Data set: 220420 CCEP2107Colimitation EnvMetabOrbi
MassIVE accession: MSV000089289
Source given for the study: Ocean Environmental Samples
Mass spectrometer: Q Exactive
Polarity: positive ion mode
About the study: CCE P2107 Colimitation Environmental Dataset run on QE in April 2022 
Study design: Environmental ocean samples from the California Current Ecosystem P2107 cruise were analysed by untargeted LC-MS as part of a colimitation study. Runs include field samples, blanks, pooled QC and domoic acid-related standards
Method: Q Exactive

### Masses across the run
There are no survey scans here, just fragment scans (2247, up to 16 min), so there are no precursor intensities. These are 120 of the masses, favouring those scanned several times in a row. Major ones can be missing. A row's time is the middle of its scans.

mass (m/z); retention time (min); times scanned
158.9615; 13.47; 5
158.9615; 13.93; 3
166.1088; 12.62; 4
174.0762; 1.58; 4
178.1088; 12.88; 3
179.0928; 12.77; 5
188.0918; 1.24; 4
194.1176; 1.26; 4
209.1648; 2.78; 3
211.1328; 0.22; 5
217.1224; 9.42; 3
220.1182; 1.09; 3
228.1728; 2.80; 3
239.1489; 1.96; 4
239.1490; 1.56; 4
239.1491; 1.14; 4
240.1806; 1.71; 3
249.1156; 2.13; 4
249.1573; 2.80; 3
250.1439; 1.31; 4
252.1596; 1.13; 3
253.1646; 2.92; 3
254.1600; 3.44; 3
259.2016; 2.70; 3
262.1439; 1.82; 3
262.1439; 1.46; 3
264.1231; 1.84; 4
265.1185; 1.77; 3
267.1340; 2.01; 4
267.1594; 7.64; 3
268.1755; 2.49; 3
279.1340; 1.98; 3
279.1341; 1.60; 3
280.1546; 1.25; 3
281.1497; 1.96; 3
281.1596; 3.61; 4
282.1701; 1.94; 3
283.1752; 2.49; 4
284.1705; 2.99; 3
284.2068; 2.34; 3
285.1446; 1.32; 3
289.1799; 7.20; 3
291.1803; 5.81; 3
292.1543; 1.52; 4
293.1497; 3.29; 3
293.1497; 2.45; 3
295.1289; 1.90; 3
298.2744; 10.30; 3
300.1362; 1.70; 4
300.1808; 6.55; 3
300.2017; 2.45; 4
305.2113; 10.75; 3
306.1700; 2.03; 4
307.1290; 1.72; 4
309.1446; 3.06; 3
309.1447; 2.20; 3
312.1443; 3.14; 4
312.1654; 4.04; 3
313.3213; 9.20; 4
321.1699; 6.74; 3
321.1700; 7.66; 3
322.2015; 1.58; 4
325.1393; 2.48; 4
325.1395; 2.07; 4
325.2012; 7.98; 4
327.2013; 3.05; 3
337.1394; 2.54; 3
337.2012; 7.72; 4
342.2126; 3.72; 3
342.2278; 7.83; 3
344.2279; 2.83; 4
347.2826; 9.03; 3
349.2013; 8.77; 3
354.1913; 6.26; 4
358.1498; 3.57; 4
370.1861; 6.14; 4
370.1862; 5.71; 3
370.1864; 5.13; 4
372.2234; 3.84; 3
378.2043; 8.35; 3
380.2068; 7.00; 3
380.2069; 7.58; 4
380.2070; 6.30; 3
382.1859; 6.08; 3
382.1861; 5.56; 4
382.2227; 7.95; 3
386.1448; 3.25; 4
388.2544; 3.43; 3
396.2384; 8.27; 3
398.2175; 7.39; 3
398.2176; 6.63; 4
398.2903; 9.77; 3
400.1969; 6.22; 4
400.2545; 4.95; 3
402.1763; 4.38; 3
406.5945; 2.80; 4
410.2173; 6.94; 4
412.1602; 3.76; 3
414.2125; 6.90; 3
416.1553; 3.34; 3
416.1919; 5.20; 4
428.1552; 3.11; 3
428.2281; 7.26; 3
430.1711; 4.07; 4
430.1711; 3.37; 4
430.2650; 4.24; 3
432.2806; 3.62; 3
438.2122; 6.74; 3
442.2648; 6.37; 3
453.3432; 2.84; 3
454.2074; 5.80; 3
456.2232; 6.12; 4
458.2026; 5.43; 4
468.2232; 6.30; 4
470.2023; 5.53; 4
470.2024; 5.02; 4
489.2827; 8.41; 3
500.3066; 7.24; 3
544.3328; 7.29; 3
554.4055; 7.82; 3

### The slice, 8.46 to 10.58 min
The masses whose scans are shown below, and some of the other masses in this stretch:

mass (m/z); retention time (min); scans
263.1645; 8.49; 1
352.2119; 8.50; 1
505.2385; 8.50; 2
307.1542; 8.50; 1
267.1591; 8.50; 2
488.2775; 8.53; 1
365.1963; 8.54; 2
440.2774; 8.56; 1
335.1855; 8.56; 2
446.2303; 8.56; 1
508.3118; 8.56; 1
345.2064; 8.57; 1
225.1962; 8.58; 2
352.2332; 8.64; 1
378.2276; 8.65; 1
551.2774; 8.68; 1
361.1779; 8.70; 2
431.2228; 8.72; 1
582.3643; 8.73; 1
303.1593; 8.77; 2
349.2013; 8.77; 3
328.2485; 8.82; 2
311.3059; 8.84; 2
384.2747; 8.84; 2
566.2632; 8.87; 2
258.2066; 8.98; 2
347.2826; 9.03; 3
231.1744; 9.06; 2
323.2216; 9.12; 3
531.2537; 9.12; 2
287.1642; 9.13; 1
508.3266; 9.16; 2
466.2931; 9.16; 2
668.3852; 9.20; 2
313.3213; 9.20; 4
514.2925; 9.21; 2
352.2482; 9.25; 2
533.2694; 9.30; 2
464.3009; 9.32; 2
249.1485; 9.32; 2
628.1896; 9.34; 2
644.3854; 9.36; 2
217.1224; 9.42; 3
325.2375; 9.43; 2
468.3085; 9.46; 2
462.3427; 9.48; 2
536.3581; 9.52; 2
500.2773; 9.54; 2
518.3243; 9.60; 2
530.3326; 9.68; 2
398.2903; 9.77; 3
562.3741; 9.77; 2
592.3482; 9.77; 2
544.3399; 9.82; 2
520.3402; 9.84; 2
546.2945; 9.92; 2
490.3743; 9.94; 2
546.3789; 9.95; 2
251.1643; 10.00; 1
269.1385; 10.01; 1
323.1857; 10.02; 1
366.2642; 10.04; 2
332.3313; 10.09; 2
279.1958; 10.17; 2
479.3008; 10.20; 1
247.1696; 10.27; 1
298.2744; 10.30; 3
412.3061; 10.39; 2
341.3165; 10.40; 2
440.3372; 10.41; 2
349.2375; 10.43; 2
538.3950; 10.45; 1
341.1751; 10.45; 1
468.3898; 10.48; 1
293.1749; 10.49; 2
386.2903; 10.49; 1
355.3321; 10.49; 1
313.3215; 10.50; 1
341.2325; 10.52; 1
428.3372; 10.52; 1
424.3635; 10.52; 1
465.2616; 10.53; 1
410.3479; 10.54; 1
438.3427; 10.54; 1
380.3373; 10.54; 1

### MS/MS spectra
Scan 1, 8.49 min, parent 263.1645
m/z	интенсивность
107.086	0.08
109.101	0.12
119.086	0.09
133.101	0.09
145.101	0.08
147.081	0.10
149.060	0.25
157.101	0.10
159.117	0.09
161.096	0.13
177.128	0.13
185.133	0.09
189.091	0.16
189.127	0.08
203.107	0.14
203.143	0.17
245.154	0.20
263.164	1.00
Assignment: Composition C16H23O3+; not identified further. Confidence 1.00.
Peak formulas, by exact mass: 107.086: C8H11+; 109.101: C8H13+; 119.086: C9H11+; 133.101: C10H13+; 145.101: C11H13+; 147.081: C10H11O+; 149.060: C9H9O2+; 157.101: C12H13+; 159.117: C12H15+; 161.096: C11H13O+; 177.128: C12H17O+; 185.133: C14H17+; 189.091: C12H13O2+; 189.127: C13H17O+; 203.107: C13H15O2+; 203.143: C14H19O+; 245.154: C16H21O2+; 263.164: precursor

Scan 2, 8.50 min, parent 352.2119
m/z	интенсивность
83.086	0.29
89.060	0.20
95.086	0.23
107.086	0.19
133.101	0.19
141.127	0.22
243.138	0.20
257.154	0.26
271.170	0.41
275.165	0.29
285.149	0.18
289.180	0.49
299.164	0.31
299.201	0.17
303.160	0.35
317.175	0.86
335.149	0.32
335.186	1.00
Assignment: Likely formula C19H26O5 ([M+NH4]+, ion C19H30NO5+). Confidence 0.95.
Peak formulas, by exact mass: 83.086: C6H11+; 95.086: C7H11+; 107.086: C8H11+; 133.101: C10H13+; 141.127: C9H17O+; 243.138: C16H19O2+; 257.154: C17H21O2+; 271.170: C18H23O2+; 275.165: C17H23O3+; 285.149: C18H21O3+; 289.180: C18H25O3+; 299.164: C19H23O3+; 303.160: C18H23O4+; 317.175: C19H25O4+; 335.186: C19H27O5+

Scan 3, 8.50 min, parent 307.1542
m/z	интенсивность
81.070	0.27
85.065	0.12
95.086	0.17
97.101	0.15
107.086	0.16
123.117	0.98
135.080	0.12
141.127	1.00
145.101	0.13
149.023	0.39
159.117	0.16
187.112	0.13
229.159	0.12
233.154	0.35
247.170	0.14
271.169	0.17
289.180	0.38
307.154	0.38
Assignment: Likely formula C17H22O5 ([M+H]+, ion C17H23O5+). Confidence 0.86.
Candidates for C17H22O5 [M+H]+, with the chance of each: 2-(4-methyl-7-oxooctoxy)carbonylbenzoic acid, CC(=O)CCC(C)CCCOC(=O)c1ccccc1C(=O)O: 16%; none of these: 84%
Peak formulas, by exact mass: 81.070: C6H9+; 85.065: C5H9O+; 95.086: C7H11+; 97.101: C7H13+; 107.086: C8H11+; 123.117: C9H15+; 135.080: C9H11O+; 141.127: C9H17O+; 145.101: C11H13+; 149.023: C8H5O3+; 159.117: C12H15+; 187.112: C13H15O+; 229.159: C16H21O+; 233.154: C15H21O2+; 307.154: precursor

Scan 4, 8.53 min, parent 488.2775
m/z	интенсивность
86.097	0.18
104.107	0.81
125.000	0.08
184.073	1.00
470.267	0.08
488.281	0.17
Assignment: LPC 16:4, C24H42NO7P, [M+H]+; lysophosphatidylcholine by its class-specific fragments.
Peak formulas, by exact mass: 86.097: C5H12N+; 104.107: C5H14NO+; 125.000: C2H6O4P+; 184.073: C5H15NO4P+; 470.267: C24H41NO6P+; 488.281: precursor

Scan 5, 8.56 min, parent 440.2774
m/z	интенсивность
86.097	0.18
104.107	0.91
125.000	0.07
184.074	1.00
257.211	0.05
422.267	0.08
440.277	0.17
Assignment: Lipid: LPC 12:0 (C20H42NO7P, [M+H]+).
Peak formulas, by exact mass: 86.097: C5H12N+; 104.107: C5H14NO+; 125.000: C2H6O4P+; 184.074: C5H15NO4P+; 257.211: C15H29O3+; 422.267: C20H41NO6P+; 440.277: precursor

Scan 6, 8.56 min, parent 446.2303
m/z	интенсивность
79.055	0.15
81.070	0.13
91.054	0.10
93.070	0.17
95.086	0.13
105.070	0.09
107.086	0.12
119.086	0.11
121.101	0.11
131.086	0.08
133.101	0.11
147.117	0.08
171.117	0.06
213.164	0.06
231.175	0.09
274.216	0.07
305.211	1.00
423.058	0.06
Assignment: lysophosphatidylethanolamine; LPE 16:4; C21H36NO7P; [M+H]+.
Peak formulas, by exact mass: 79.055: C6H7+; 81.070: C6H9+; 91.054: C7H7+; 93.070: C7H9+; 95.086: C7H11+; 105.070: C8H9+; 107.086: C8H11+; 119.086: C9H11+; 121.101: C9H13+; 131.086: C10H11+; 133.101: C10H13+; 147.117: C11H15+; 171.117: C13H15+; 213.164: C16H21+; 231.175: C16H23O+; 274.216: C18H28NO+; 305.211: C19H29O3+

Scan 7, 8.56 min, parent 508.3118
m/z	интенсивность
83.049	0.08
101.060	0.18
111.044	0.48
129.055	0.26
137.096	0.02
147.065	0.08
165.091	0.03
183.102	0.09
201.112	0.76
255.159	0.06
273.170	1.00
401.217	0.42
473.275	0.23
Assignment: Likely formula C24H42O10 ([M+NH4]+, ion C24H46NO10+). Confidence 0.99.
Candidates for C24H42O10 [M+NH4]+, with the chance of each: O=C(CCCCC(=O)OCCCCOC(=O)CCCCC(=O)OCCCCO)OCCCCO: 40%; none of these: 60%
Peak formulas, by exact mass: 83.049: C5H7O+; 101.060: C5H9O2+; 111.044: C6H7O2+; 129.055: C6H9O3+; 147.065: C6H11O4+; 183.102: C10H15O3+; 201.112: C10H17O4+; 255.159: C14H23O4+; 273.170: C14H25O5+; 473.275: C24H41O9+

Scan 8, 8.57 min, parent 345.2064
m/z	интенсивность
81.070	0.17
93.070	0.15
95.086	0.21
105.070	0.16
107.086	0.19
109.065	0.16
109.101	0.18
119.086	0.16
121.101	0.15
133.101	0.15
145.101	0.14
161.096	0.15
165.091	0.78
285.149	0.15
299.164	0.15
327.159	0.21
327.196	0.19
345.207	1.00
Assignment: Composition C21H29O4+; not identified further. Confidence 1.00.
Peak formulas, by exact mass: 81.070: C6H9+; 93.070: C7H9+; 95.086: C7H11+; 105.070: C8H9+; 107.086: C8H11+; 109.065: C7H9O+; 109.101: C8H13+; 119.086: C9H11+; 121.101: C9H13+; 133.101: C10H13+; 145.101: C11H13+; 161.096: C11H13O+; 165.091: C10H13O2+; 285.149: C18H21O3+; 299.164: C19H23O3+; 327.196: C21H27O3+; 345.207: precursor

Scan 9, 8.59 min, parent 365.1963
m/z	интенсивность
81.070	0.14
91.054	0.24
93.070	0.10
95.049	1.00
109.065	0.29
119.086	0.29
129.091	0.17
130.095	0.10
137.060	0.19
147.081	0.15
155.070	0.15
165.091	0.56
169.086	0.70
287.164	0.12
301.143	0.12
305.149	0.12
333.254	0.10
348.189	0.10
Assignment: Composition C20H29O6+; not identified further. Confidence 1.00.
Peak formulas, by exact mass: 81.070: C6H9+; 91.054: C7H7+; 93.070: C7H9+; 95.049: C6H7O+; 109.065: C7H9O+; 119.086: C9H11+; 129.091: C7H13O2+; 137.060: C8H9O2+; 147.081: C10H11O+; 155.070: C8H11O3+; 165.091: C10H13O2+; 169.086: C9H13O3+; 287.164: C18H23O3+; 301.143: C18H21O4+

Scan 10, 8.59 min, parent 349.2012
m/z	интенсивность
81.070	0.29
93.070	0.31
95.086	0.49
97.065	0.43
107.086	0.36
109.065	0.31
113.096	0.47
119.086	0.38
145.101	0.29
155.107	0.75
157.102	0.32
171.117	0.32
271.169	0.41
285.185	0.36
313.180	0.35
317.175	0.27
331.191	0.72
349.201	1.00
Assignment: Composition C20H29O5+; not identified further. Confidence 1.00.
Peak formulas, by exact mass: 81.070: C6H9+; 93.070: C7H9+; 95.086: C7H11+; 97.065: C6H9O+; 107.086: C8H11+; 109.065: C7H9O+; 113.096: C7H13O+; 119.086: C9H11+; 145.101: C11H13+; 155.107: C9H15O2+; 157.102: C12H13+; 171.117: C13H15+; 271.169: C18H23O2+; 285.185: C19H25O2+; 313.180: C20H25O3+; 317.175: C19H25O4+; 331.191: C20H27O4+; 349.201: precursor

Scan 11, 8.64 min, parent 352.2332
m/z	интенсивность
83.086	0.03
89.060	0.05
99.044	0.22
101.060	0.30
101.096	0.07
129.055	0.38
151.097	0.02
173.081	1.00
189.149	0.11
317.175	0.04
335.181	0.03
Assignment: Likely formula C16H30O7 ([M+NH4]+, ion C16H34NO7+). Confidence 0.98.
Candidates for C16H30O7 [M+NH4]+, with the chance of each: CCCCOCCOCCOCCOC(=O)CCCC(=O)OC (in silico): 18%; none of these: 82%
Peak formulas, by exact mass: 89.060: C4H9O2+; 99.044: C5H7O2+; 101.060: C5H9O2+; 101.096: C6H13O+; 129.055: C6H9O3+; 173.081: C8H13O4+; 189.149: C10H21O3+

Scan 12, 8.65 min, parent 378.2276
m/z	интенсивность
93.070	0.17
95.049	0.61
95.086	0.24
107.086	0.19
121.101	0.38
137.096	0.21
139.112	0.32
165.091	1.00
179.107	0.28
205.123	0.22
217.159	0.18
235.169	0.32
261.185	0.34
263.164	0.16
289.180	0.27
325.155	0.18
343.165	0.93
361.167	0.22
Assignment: Composition C21H32NO5+; not identified further. Confidence 0.91.
Peak formulas, by exact mass: 93.070: C7H9+; 95.049: C6H7O+; 95.086: C7H11+; 107.086: C8H11+; 121.101: C9H13+; 137.096: C9H13O+; 139.112: C9H15O+; 165.091: C10H13O2+; 179.107: C11H15O2+; 205.123: C13H17O2+; 217.159: C15H21O+; 235.169: C15H23O2+; 261.185: C17H25O2+; 263.164: C16H23O3+; 289.180: C18H25O3+

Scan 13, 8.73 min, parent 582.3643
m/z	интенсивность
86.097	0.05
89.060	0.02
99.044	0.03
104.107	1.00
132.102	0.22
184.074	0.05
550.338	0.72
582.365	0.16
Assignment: Ion formula probably C31H52NO9+. Another ion of the same compound would help confirm this. Confidence 0.90.
Peak formulas, by exact mass: 86.097: C5H12N+; 104.107: C5H14NO+; 132.102: C6H14NO2+; 550.338: C30H48NO8+; 582.365: precursor

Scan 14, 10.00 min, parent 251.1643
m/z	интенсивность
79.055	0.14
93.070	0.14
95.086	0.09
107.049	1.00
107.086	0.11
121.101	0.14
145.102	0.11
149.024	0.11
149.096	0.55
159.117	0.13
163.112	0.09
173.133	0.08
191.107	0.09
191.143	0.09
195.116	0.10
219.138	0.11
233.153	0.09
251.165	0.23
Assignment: Composition C15H23O3+; not identified further. Confidence 1.00.
Peak formulas, by exact mass: 79.055: C6H7+; 93.070: C7H9+; 95.086: C7H11+; 107.049: C7H7O+; 107.086: C8H11+; 121.101: C9H13+; 145.102: C11H13+; 149.096: C10H13O+; 159.117: C12H15+; 163.112: C11H15O+; 173.133: C13H17+; 191.107: C12H15O2+; 191.143: C13H19O+; 219.138: C14H19O2+; 233.153: C15H21O2+; 251.165: precursor

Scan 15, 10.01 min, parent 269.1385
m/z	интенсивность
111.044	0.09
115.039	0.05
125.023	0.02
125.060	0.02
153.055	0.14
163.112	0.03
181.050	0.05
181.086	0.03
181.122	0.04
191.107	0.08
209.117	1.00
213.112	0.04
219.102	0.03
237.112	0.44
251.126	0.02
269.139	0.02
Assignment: Composition C14H21O5+; not identified further. Confidence 1.00.
Peak formulas, by exact mass: 111.044: C6H7O2+; 115.039: C5H7O3+; 153.055: C8H9O3+; 181.050: C9H9O4+; 181.122: C11H17O2+; 191.107: C12H15O2+; 209.117: C12H17O3+; 213.112: C11H17O4+; 237.112: C13H17O4+; 269.139: precursor

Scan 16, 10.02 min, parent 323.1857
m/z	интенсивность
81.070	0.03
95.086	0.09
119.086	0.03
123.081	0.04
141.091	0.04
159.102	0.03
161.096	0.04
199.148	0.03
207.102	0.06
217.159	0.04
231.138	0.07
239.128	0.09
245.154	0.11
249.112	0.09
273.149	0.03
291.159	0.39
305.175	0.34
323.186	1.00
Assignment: Likely formula C18H26O5 ([M+H]+, ion C18H27O5+). Confidence 0.97.
Peak formulas, by exact mass: 81.070: C6H9+; 95.086: C7H11+; 119.086: C9H11+; 123.081: C8H11O+; 141.091: C8H13O2+; 159.102: C8H15O3+; 161.096: C11H13O+; 199.148: C15H19+; 207.102: C12H15O3+; 217.159: C15H21O+; 231.138: C15H19O2+; 239.128: C13H19O4+; 245.154: C16H21O2+; 249.112: C14H17O4+; 273.149: C17H21O3+; 291.159: C17H23O4+; 305.175: C18H25O4+; 323.186: precursor

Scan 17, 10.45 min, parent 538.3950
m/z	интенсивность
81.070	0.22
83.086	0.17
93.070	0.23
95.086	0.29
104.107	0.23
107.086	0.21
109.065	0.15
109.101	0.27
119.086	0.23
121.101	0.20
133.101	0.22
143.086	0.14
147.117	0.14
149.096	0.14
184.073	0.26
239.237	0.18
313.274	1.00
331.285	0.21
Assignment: Ranked ion formulas (unconfirmed): C27H56NO9+, score 0.79. If C27H56NO9+: fragment formulas: 331.285 C19H39O4+, 313.274 C19H37O3+, 239.237 C16H31O+, 149.096 C10H13O+, 147.117 C11H15+, 143.086 C11H11+, 133.101 C10H13+, 121.101 C9H13+, 119.086 C9H11+, 109.101 C8H13+, 109.065 C7H9O+, 107.086 C8H11+, 95.086 C7H11+, 93.070 C7H9+, 83.086 C6H11+, 81.070 C6H9+.

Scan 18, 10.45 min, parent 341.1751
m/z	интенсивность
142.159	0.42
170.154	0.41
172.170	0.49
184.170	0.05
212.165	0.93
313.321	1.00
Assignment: Small ions: 172.170 C10H22NO+, 170.154 C10H20NO+, 142.159 C9H20N+.

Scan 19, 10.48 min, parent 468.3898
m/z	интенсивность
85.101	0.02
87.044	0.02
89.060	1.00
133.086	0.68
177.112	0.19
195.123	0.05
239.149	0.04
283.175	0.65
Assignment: Likely formula C24H50O7 ([M+NH4]+, ion C24H54NO7+). Confidence 0.84.
Candidates for C24H50O7 [M+NH4]+, with the chance of each: Hexaethylene glycol monododecyl ether, CCCCCCCCCCCCOCCOCCOCCOCCOCCOCCO: 29%; CCCCCCCCCCC(C)OCCOCCOCCOCCOCCOCCO (in silico): 5%; none of these: 66%
Peak formulas, by exact mass: 195.123: C8H19O5+; 239.149: C10H23O6+; 283.175: C12H27O7+

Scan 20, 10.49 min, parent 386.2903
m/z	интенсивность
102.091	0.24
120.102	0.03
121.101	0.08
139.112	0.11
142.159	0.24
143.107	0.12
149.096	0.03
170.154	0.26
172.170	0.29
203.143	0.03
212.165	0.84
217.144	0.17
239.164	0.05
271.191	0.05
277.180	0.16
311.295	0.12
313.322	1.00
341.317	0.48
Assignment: Ion formula probably C21H40NO5+. A better scan would help confirm this. Confidence 0.89.
Peak formulas, by exact mass: 121.101: C9H13+; 139.112: C9H15O+; 143.107: C8H15O2+; 170.154: C10H20NO+; 172.170: C10H22NO+; 212.165: C12H22NO2+; 217.144: C11H21O4+; 239.164: C14H23O3+; 271.191: C15H27O4+; 311.295: C20H39O2+

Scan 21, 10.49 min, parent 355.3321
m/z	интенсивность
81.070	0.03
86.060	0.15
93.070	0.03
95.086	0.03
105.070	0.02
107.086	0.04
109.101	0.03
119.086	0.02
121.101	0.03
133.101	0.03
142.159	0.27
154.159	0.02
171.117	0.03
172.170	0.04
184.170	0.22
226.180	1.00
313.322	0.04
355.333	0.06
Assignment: Likely formula C21H42N2O2 ([M+H]+, ion C21H43N2O2+). Confidence 0.89. Likely class: Carboxylic acids and derivatives.
Peak formulas, by exact mass: 86.060: C4H8NO+; 142.159: C9H20N+; 172.170: C10H22NO+; 184.170: C11H22NO+; 226.180: C13H24NO2+; 355.333: precursor

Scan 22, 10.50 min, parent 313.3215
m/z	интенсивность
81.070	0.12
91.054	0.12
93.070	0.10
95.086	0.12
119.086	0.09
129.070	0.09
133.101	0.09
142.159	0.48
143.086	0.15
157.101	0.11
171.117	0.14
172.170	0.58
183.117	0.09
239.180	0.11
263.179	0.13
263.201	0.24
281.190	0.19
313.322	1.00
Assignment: Likely formula C19H40N2O ([M+H]+, ion C19H41N2O+). Confidence 0.93. Likely class: Carboxylic acids and derivatives. A better scan would help confirm this.
Peak formulas, by exact mass: 81.070: C6H9+; 91.054: C7H7+; 93.070: C7H9+; 95.086: C7H11+; 119.086: C9H11+; 133.101: C10H13+; 142.159: C9H20N+; 172.170: C10H22NO+; 313.322: precursor

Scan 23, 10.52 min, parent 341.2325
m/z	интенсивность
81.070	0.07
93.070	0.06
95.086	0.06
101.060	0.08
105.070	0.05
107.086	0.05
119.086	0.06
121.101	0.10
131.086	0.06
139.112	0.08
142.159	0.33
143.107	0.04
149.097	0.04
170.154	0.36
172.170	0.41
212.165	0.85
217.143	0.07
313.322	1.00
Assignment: Ion formula probably C19H33O5+. A better scan would help confirm this. Some main peaks are unassigned, so the spectrum may be mixed.

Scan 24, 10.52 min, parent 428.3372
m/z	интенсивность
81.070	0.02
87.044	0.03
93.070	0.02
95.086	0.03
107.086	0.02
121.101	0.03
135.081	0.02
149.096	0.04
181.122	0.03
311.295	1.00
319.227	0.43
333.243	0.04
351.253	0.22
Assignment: Ion formula probably C24H46NO5+. Confidence 0.67.
Peak formulas, by exact mass: 149.096: C10H13O+; 311.295: C20H39O2+; 351.253: C21H35O4+

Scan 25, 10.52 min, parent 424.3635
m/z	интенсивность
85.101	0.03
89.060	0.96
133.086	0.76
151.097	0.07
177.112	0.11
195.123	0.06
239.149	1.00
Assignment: Likely Laureth-5, CCCCCCCCCCCCOCCOCCOCCOCCOCCO or a close isomer (C22H46O6, [M+NH4]+). Confidence 0.78. Likely class: Organooxygen compounds.
Candidates for C22H46O6 [M+NH4]+, with the chance of each: Laureth-5, CCCCCCCCCCCCOCCOCCOCCOCCOCCO: 49%; CCCCCCCCCCC(C)OCCOCCOCCOCCOCCO: 17%; CCCCCCCCCC(CC)OCCOCCOCCOCCOCCO: 9%; CCCCCCCC(CCCC)OCCOCCOCCOCCOCCO: 4%; none of these: 21%
Peak formulas, by exact mass: 151.097: C6H15O4+; 195.123: C8H19O5+; 239.149: C10H23O6+

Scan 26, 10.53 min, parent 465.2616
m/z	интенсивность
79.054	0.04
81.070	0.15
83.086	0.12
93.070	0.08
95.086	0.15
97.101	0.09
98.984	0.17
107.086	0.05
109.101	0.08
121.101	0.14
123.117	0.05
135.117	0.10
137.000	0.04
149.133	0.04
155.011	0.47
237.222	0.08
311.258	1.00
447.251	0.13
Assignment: Ion formula probably C22H42O8P+. Confidence 0.81.
Peak formulas, by exact mass: 79.054: C6H7+; 81.070: C6H9+; 83.086: C6H11+; 93.070: C7H9+; 95.086: C7H11+; 97.101: C7H13+; 98.984: H4O4P+; 107.086: C8H11+; 109.101: C8H13+; 121.101: C9H13+; 123.117: C9H15+; 135.117: C10H15+; 137.000: C3H6O4P+; 149.133: C11H17+; 155.011: C3H8O5P+; 237.222: C16H29O+; 311.258: C19H35O3+; 447.251: C22H40O7P+

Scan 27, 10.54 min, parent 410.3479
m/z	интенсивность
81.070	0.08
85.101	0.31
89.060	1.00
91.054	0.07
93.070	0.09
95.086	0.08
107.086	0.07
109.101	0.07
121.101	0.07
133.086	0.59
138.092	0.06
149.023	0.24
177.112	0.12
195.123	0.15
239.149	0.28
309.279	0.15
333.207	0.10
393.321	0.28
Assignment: [M+NH4]+ of C21H44O6; a weak lead is 2-[2-[2-[2-(2-undecoxyethoxy)ethoxy]ethoxy]ethoxy]ethanol, CCCCCCCCCCCOCCOCCOCCOCCOCCO or something close to it. Confidence 0.50. Likely class: Organooxygen compounds.
Candidates for C21H44O6 [M+NH4]+, with the chance of each: 2-[2-[2-[2-(2-undecoxyethoxy)ethoxy]ethoxy]ethoxy]ethanol, CCCCCCCCCCCOCCOCCOCCOCCOCCO: 17%; none of these: 83%
Peak formulas, by exact mass: 81.070: C6H9+; 85.101: C6H13+; 91.054: C7H7+; 93.070: C7H9+; 95.086: C7H11+; 107.086: C8H11+; 109.101: C8H13+; 121.101: C9H13+; 195.123: C8H19O5+; 239.149: C10H23O6+; 309.279: C20H37O2+; 393.321: C21H45O6+

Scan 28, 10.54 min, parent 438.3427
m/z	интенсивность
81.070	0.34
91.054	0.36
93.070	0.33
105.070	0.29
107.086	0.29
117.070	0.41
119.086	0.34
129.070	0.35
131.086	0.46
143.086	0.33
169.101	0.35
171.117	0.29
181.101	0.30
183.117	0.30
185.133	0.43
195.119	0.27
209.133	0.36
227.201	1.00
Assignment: [M+NH4]+ of C22H44O7; a weak lead is CCCCCCCCCCCC(=O)OCCOCCOCCOCCOCCO or something close to it. A better scan would help confirm this. Confidence 0.50.
Candidates for C22H44O7 [M+NH4]+, with the chance of each: CCCCCCCCCCCC(=O)OCCOCCOCCOCCOCCO: 35%; none of these: 65%
Peak formulas, by exact mass: 81.070: C6H9+; 91.054: C7H7+; 93.070: C7H9+; 105.070: C8H9+; 107.086: C8H11+; 117.070: C9H9+; 119.086: C9H11+; 129.070: C10H9+; 131.086: C10H11+; 143.086: C11H11+; 169.101: C13H13+; 171.117: C13H15+; 181.101: C14H13+; 183.117: C14H15+; 185.133: C14H17+; 209.133: C16H17+; 227.201: C14H27O2+

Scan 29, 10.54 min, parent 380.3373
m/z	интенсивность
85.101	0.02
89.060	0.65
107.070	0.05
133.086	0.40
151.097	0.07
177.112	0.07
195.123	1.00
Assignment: [M+NH4]+ of C20H42O5; a weak lead is 3,6,9,12-Tetraoxatetracosan-1-ol, CCCCCCCCCCCCOCCOCCOCCOCCO or something close to it. Confidence 0.69. Likely class: Organooxygen compounds.
Peak formulas, by exact mass: 107.070: C4H11O3+; 151.097: C6H15O4+; 195.123: C8H19O5+

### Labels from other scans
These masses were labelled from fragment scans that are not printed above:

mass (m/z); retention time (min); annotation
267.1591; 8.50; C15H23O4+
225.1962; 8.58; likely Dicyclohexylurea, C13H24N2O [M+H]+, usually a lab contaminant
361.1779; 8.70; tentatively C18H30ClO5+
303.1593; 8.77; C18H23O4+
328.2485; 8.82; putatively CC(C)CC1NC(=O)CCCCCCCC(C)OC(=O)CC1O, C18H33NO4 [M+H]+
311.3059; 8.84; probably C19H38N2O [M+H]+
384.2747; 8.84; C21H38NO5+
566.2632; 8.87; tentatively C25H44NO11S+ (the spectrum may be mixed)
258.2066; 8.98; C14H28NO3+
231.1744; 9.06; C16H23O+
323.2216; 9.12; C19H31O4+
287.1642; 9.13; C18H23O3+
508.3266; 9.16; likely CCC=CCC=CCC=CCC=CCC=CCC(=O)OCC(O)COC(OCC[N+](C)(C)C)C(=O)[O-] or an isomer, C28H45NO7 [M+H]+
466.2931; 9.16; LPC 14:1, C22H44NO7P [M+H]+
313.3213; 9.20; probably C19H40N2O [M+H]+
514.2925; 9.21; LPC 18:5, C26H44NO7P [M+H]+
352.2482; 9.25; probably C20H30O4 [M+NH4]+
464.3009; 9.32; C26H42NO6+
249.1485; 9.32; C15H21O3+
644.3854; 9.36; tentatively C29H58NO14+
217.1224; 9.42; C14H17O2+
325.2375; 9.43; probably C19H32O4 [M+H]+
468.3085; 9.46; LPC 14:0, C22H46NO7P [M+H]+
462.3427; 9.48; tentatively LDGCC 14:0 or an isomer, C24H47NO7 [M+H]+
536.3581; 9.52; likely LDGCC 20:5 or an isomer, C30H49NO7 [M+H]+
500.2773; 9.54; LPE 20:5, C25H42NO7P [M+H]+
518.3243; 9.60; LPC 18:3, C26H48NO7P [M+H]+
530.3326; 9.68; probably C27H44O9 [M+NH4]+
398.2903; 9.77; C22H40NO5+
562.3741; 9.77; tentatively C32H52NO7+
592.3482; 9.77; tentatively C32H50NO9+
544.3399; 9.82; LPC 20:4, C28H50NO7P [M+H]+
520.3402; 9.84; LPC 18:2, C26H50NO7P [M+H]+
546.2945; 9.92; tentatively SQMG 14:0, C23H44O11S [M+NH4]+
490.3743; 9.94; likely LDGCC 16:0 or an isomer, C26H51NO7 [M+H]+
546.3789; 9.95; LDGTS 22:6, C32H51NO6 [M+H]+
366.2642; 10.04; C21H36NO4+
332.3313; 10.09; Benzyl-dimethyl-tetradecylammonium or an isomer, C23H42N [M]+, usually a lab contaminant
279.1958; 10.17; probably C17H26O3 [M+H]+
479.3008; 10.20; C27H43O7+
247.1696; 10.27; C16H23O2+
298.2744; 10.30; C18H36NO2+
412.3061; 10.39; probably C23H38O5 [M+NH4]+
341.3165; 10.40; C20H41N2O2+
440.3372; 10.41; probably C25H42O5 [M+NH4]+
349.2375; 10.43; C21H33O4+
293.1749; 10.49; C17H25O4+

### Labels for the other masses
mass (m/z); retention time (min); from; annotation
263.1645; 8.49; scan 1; C16H23O3+
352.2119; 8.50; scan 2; probably C19H26O5 [M+NH4]+
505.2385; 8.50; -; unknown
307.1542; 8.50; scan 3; probably C17H22O5 [M+H]+
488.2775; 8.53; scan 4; LPC 16:4, C24H42NO7P [M+H]+
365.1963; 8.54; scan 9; C20H29O6+
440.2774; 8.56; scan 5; LPC 12:0, C20H42NO7P [M+H]+
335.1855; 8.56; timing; probably [M+H]+ of the molecule that gives 352.2119 (C19H26O5)
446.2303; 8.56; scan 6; LPE 16:4, C21H36NO7P [M+H]+
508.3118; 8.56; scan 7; probably C24H42O10 [M+NH4]+
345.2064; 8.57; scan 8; C21H29O4+
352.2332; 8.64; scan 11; probably C16H30O7 [M+NH4]+, in a PEG-type series, so probably a contaminant
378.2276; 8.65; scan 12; C21H32NO5+
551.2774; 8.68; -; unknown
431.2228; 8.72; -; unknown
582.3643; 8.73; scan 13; tentatively C31H52NO9+
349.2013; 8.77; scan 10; C20H29O5+
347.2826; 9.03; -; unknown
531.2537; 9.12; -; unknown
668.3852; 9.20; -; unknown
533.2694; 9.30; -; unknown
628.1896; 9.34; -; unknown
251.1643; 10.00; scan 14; C15H23O3+
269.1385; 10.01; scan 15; C14H21O5+
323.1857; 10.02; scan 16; probably C18H26O5 [M+H]+
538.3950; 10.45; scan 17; unknown
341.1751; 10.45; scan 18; unknown
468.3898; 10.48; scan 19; probably C24H50O7 [M+NH4]+
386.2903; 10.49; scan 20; tentatively C21H40NO5+
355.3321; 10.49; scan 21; probably C21H42N2O2 [M+H]+
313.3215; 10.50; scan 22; probably C19H40N2O [M+H]+
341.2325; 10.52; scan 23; tentatively C19H33O5+ (the spectrum may be mixed)
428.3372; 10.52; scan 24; tentatively C24H46NO5+
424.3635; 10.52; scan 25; likely Laureth-5 or an isomer, C22H46O6 [M+NH4]+, usually a lab contaminant
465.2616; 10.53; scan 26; tentatively C22H42O8P+
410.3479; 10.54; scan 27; tentatively 2-[2-[2-[2-(2-undecoxyethoxy)ethoxy]ethoxy]ethoxy]ethanol or an isomer, C21H44O6 [M+NH4]+, usually a lab contaminant
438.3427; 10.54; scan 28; tentatively CCCCCCCCCCCC(=O)OCCOCCOCCOCCOCCO or an isomer, C22H44O7 [M+NH4]+, usually a lab contaminant
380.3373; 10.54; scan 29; tentatively 3,6,9,12-Tetraoxatetracosan-1-ol or an isomer, C20H42O5 [M+NH4]+, usually a lab contaminant

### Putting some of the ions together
- At 8.50 min, 2 masses probably come from one molecule, C19H26O5: 352.2119 [M+NH4]+ and 335.1855 [M+H]+.